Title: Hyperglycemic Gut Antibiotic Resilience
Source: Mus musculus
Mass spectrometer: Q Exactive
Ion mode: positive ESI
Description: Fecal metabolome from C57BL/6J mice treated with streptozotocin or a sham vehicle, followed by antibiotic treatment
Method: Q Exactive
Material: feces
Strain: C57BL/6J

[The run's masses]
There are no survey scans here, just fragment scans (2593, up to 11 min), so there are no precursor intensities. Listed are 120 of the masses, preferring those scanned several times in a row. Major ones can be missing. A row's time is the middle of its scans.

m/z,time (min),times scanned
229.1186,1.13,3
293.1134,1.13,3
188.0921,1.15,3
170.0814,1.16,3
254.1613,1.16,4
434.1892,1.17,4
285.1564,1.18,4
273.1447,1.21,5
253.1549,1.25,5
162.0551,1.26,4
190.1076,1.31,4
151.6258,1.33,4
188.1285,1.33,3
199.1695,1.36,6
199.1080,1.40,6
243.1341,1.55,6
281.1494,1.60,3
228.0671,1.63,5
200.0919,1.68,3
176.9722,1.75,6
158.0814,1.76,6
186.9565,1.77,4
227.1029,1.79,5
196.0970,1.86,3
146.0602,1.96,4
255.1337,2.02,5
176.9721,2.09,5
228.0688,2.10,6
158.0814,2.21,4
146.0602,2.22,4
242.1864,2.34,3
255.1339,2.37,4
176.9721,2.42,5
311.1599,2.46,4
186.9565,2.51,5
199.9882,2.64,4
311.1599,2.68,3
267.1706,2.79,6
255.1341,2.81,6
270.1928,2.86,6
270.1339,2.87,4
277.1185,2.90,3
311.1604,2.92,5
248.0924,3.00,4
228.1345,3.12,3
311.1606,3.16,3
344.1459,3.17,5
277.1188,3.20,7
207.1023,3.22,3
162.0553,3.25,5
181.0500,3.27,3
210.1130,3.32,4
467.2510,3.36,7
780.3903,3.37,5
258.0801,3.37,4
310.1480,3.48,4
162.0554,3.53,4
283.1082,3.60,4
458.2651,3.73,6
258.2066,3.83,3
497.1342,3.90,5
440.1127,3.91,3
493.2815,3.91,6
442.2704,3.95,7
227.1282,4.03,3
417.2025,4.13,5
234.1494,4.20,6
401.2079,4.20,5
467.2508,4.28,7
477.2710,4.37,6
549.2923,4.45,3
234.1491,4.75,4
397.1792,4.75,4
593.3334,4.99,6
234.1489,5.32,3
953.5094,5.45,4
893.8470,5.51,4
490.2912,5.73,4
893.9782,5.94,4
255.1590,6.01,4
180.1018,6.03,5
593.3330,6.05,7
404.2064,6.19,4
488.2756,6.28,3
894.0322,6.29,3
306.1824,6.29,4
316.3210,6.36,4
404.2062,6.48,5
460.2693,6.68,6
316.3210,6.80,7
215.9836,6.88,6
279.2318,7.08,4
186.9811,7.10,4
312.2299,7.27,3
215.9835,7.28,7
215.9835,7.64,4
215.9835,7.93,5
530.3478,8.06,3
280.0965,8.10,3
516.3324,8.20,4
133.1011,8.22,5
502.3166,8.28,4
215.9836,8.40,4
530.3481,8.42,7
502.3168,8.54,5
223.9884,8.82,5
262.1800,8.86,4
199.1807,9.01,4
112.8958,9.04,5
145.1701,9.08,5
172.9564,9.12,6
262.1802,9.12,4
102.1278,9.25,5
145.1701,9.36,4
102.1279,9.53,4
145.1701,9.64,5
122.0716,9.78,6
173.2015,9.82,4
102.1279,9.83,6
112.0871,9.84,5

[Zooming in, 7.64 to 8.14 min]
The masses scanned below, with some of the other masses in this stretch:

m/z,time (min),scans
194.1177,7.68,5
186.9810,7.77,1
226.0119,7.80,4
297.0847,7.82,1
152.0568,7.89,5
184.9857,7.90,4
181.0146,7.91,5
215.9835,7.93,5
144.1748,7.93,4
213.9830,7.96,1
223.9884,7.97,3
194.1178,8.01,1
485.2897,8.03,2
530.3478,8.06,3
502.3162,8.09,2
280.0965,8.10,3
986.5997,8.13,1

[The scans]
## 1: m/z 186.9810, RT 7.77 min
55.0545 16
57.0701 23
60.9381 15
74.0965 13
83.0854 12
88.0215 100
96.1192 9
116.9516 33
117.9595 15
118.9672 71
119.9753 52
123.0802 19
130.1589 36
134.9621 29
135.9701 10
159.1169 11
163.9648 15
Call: Reads as inorganic or metal-containing ion.

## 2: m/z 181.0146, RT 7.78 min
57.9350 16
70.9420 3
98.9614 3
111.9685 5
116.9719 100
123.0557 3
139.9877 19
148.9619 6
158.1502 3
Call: Reads as inorganic or metal-containing ion.

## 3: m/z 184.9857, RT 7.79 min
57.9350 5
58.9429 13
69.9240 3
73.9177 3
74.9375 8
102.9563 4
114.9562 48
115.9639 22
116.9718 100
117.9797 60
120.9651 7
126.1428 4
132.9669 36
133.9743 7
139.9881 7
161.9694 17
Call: Reads as inorganic or metal-containing ion.

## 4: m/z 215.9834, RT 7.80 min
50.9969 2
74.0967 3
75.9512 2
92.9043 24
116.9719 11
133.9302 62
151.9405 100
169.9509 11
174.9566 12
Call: Reads as inorganic or metal-containing ion.

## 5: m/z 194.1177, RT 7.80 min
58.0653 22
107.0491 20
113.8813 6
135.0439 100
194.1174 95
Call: [M]+ of C11H16NO2; best candidate, uncertain: (4-carboxyphenyl)methyl-trimethylazanium, C[N+](C)(C)Cc1ccc(C(=O)O)cc1.
Chance of each structure for C11H16NO2 [M]+:
- (4-carboxyphenyl)methyl-trimethylazanium, C[N+](C)(C)Cc1ccc(C(=O)O)cc1, p=0.58
- (3-carboxyphenyl)methyl-trimethylazanium, C[N+](C)(C)Cc1cccc(C(=O)O)c1, p=0.06
- other, p=0.36
Peak formulas, by exact mass:
- 58.0653 C3H8N+
- 107.0491 C7H7O+
- 135.0439 C8H7O2+
- 194.1174 C11H16NO2+ precursor

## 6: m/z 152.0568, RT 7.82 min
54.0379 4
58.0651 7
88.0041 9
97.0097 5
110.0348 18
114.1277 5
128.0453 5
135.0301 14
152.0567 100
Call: Ion formula C5H6N5O+; adduct and structure open.

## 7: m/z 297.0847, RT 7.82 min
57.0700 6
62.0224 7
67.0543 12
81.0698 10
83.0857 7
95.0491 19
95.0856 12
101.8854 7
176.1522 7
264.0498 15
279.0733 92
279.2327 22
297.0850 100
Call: [M+H]+ of C14H11F3N2O2; best candidate, uncertain: Flunixin, Cc1c(Nc2ncccc2C(=O)O)cccc1C(F)(F)F. Likely class: Benzene and substituted derivatives.
Chance of each structure for C14H11F3N2O2 [M+H]+:
- Flunixin, Cc1c(Nc2ncccc2C(=O)O)cccc1C(F)(F)F, p=0.59
- Cc1ccc(C(F)(F)F)cc1Nc1ncccc1C(=O)O, p=0.04
- other, p=0.37
Peak formulas, by exact mass:
- 57.0700 C4H9+
- 67.0543 C5H7+
- 81.0698 C6H9+
- 83.0857 C6H11+
- 95.0491 C6H7O+
- 95.0856 C7H11+
- 264.0498 C13H7F3N2O+•
- 279.0733 C14H10F3N2O+
- 297.0850 C14H12F3N2O2+ precursor

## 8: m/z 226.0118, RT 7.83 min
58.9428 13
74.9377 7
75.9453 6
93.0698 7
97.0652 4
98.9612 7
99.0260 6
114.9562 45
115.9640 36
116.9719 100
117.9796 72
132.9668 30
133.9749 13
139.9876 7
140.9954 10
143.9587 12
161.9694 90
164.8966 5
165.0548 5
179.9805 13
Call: Reads as inorganic or metal-containing ion.

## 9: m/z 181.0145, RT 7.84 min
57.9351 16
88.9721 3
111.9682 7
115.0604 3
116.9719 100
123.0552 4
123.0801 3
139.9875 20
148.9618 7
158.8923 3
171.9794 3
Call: Reads as inorganic or metal-containing ion.

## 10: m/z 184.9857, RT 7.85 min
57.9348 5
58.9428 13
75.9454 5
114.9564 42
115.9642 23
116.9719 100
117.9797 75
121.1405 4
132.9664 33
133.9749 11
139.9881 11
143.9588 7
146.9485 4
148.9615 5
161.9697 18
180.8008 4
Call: Reads as inorganic or metal-containing ion.

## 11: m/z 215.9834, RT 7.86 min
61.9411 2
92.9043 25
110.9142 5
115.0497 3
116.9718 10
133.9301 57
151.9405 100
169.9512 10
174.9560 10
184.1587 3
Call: Reads as inorganic or metal-containing ion.

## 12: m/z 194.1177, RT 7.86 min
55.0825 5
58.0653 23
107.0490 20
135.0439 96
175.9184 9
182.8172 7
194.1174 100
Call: [M]+ of C11H16NO2; best candidate, uncertain: (4-carboxyphenyl)methyl-trimethylazanium, C[N+](C)(C)Cc1ccc(C(=O)O)cc1.
Chance of each structure for C11H16NO2 [M]+:
- (4-carboxyphenyl)methyl-trimethylazanium, C[N+](C)(C)Cc1ccc(C(=O)O)cc1, p=0.57
- (3-carboxyphenyl)methyl-trimethylazanium, C[N+](C)(C)Cc1cccc(C(=O)O)c1, p=0.06
- other, p=0.37
Peak formulas, by exact mass:
- 58.0653 C3H8N+
- 107.0490 C7H7O+
- 135.0439 C8H7O2+
- 194.1174 C11H16NO2+ precursor

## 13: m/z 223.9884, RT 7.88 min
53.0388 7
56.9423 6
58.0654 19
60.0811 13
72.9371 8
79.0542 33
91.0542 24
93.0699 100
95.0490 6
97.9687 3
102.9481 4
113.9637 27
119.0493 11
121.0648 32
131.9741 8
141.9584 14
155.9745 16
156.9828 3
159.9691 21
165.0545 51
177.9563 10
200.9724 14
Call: Unknown.

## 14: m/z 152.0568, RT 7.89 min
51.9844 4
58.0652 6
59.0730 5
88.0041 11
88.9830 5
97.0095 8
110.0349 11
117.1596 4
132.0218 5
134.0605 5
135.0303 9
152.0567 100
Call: Ion formula C5H6N5O+; adduct and structure open.

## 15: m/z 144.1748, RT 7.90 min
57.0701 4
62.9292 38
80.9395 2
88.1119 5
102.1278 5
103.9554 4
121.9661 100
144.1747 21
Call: Tentative composition C9H22N+. Some main peaks are unassigned, so the spectrum may be mixed.

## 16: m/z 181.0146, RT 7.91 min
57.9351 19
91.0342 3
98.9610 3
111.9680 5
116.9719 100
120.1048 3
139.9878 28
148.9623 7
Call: Reads as inorganic or metal-containing ion.

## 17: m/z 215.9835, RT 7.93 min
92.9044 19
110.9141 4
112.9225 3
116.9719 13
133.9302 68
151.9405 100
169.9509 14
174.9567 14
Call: Reads as inorganic or metal-containing ion.

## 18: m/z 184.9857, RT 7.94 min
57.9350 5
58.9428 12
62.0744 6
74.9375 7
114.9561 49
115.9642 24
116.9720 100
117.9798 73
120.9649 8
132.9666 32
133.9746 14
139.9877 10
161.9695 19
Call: Reads as inorganic or metal-containing ion.

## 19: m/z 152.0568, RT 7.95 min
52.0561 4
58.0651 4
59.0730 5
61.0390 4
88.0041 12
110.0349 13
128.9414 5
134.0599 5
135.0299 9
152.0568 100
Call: Ion formula C5H6N5O+; adduct and structure open.

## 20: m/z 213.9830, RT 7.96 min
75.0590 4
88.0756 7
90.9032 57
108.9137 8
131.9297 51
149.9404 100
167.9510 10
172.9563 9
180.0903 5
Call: Reads as inorganic or metal-containing ion.

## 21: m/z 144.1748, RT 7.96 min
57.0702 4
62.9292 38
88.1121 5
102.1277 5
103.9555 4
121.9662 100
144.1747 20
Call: Tentative composition C9H22N+. Some main peaks are unassigned, so the spectrum may be mixed.

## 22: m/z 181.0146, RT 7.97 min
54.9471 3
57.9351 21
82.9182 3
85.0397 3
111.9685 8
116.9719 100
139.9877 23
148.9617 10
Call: Reads as inorganic or metal-containing ion.

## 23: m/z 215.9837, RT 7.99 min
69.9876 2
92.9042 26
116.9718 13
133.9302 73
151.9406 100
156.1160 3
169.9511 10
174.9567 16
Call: Reads as inorganic or metal-containing ion.

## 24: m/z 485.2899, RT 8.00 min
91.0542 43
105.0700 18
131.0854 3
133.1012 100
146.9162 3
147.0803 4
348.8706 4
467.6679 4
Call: Likely CCCc1ccc(C2OC(C(O)CO)C3OC(c4ccc(CCC)cc4)OC(CCC)C3O2)cc1 (C29H40O6, [M+H]+).
Chance of each structure for C29H40O6 [M+H]+:
- CCCc1ccc(C2OC(C(O)CO)C3OC(c4ccc(CCC)cc4)OC(CCC)C3O2)cc1, p=0.87
- other, p=0.13
Peak formulas, by exact mass:
- 91.0542 C7H7+ benzyl/tropylium
- 105.0700 C8H9+
- 133.1012 C10H13+

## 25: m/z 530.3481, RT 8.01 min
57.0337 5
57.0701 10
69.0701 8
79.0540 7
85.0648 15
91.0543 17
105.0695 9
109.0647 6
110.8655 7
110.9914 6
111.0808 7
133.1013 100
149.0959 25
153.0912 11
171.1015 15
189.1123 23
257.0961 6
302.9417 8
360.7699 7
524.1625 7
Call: Likely formula C31H44O6 ([M+NH4]+, ion C31H48NO6+).
Peak formulas, by exact mass:
- 57.0337 C3H5O+
- 57.0701 C4H9+
- 69.0701 C5H9+
- 79.0540 C6H7+
- 85.0648 C5H9O+
- 91.0543 C7H7+
- 105.0695 C8H9+
- 109.0647 C7H9O+
- 111.0808 C7H11O+
- 133.1013 C10H13+
- 149.0959 C10H13O+
- 153.0912 C9H13O2+
- 171.1015 C9H15O3+
- 189.1123 C9H17O4+
- 257.0961 C19H13O+

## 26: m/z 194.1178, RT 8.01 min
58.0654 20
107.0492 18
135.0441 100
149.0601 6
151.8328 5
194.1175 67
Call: [M]+ of C11H16NO2; best candidate, uncertain: (4-carboxyphenyl)methyl-trimethylazanium, C[N+](C)(C)Cc1ccc(C(=O)O)cc1.
Chance of each structure for C11H16NO2 [M]+:
- (4-carboxyphenyl)methyl-trimethylazanium, C[N+](C)(C)Cc1ccc(C(=O)O)cc1, p=0.58
- (3-carboxyphenyl)methyl-trimethylazanium, C[N+](C)(C)Cc1cccc(C(=O)O)c1, p=0.06
- other, p=0.36
Peak formulas, by exact mass:
- 58.0654 C3H8N+
- 107.0492 C7H7O+
- 135.0441 C8H7O2+
- 149.0601 C9H9O2+
- 194.1175 C11H16NO2+ precursor

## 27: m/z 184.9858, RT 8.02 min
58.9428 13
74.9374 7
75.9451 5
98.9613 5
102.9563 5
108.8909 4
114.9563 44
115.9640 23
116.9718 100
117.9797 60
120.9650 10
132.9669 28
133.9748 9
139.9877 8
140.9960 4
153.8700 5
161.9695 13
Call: Reads as inorganic or metal-containing ion.

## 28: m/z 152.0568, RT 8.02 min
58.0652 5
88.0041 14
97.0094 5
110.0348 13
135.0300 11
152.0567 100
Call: Ion formula C5H6N5O+; adduct and structure open.
Peak formulas, by exact mass:
- 110.0348 C4H4N3O+
- 135.0300 C5H3N4O+
- 152.0567 C5H6N5O+ precursor

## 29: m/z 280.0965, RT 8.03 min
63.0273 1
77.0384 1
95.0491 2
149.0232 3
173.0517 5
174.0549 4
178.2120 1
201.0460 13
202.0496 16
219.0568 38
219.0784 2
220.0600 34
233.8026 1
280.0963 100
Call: Likely calcium adduct ion: CaC11H18N3O3+.

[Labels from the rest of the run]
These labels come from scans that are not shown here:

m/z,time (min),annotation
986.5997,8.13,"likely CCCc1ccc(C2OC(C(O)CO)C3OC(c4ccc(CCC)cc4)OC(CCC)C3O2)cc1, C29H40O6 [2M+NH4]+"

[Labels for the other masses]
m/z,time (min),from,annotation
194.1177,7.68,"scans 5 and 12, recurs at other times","tentatively (4-carboxyphenyl)methyl-trimethylazanium, C11H16NO2 [M]+, usually a lab contaminant (perhaps background, or a peak's tail)"
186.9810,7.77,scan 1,probably an inorganic or metal-containing ion
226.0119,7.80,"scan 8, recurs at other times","probably an inorganic or metal-containing ion (perhaps background, or a peak's tail)"
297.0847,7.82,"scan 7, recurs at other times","tentatively Flunixin, C14H11F3N2O2 [M+H]+ (perhaps background, or a peak's tail)"
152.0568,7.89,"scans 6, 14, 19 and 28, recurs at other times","probably C5H6N5O+ (perhaps background, or a peak's tail)"
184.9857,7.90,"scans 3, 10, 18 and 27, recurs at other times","probably an inorganic or metal-containing ion (perhaps background, or a peak's tail)"
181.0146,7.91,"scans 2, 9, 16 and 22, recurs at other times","probably an inorganic or metal-containing ion (perhaps background, or a peak's tail)"
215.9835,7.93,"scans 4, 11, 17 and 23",probably an inorganic or metal-containing ion
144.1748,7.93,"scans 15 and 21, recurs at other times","tentatively C9H22N+ (the spectrum may be mixed) (perhaps background, or a peak's tail)"
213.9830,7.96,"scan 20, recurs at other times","probably an inorganic or metal-containing ion (perhaps background, or a peak's tail)"
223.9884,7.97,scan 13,unknown
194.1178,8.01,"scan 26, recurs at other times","tentatively (4-carboxyphenyl)methyl-trimethylazanium, C11H16NO2 [M]+, usually a lab contaminant (perhaps background, or a peak's tail)"
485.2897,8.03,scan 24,"likely CCCc1ccc(C2OC(C(O)CO)C3OC(c4ccc(CCC)cc4)OC(CCC)C3O2)cc1, C29H40O6 [M+H]+"
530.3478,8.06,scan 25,probably C31H44O6 [M+NH4]+
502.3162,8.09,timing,probably [M+NH4]+ of the molecule that gives 485.2897 (C29H40O6)
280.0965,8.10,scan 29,probably a calcium adduct ion

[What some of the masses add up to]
- At 8.03 min, 2 masses probably come from one molecule, likely CCCc1ccc(C2OC(C(O)CO)C3OC(c4ccc(CCC)cc4)OC(CCC)C3O2)cc1 (C29H40O6): 485.2897 [M+H]+ and 502.3162 [M+NH4]+.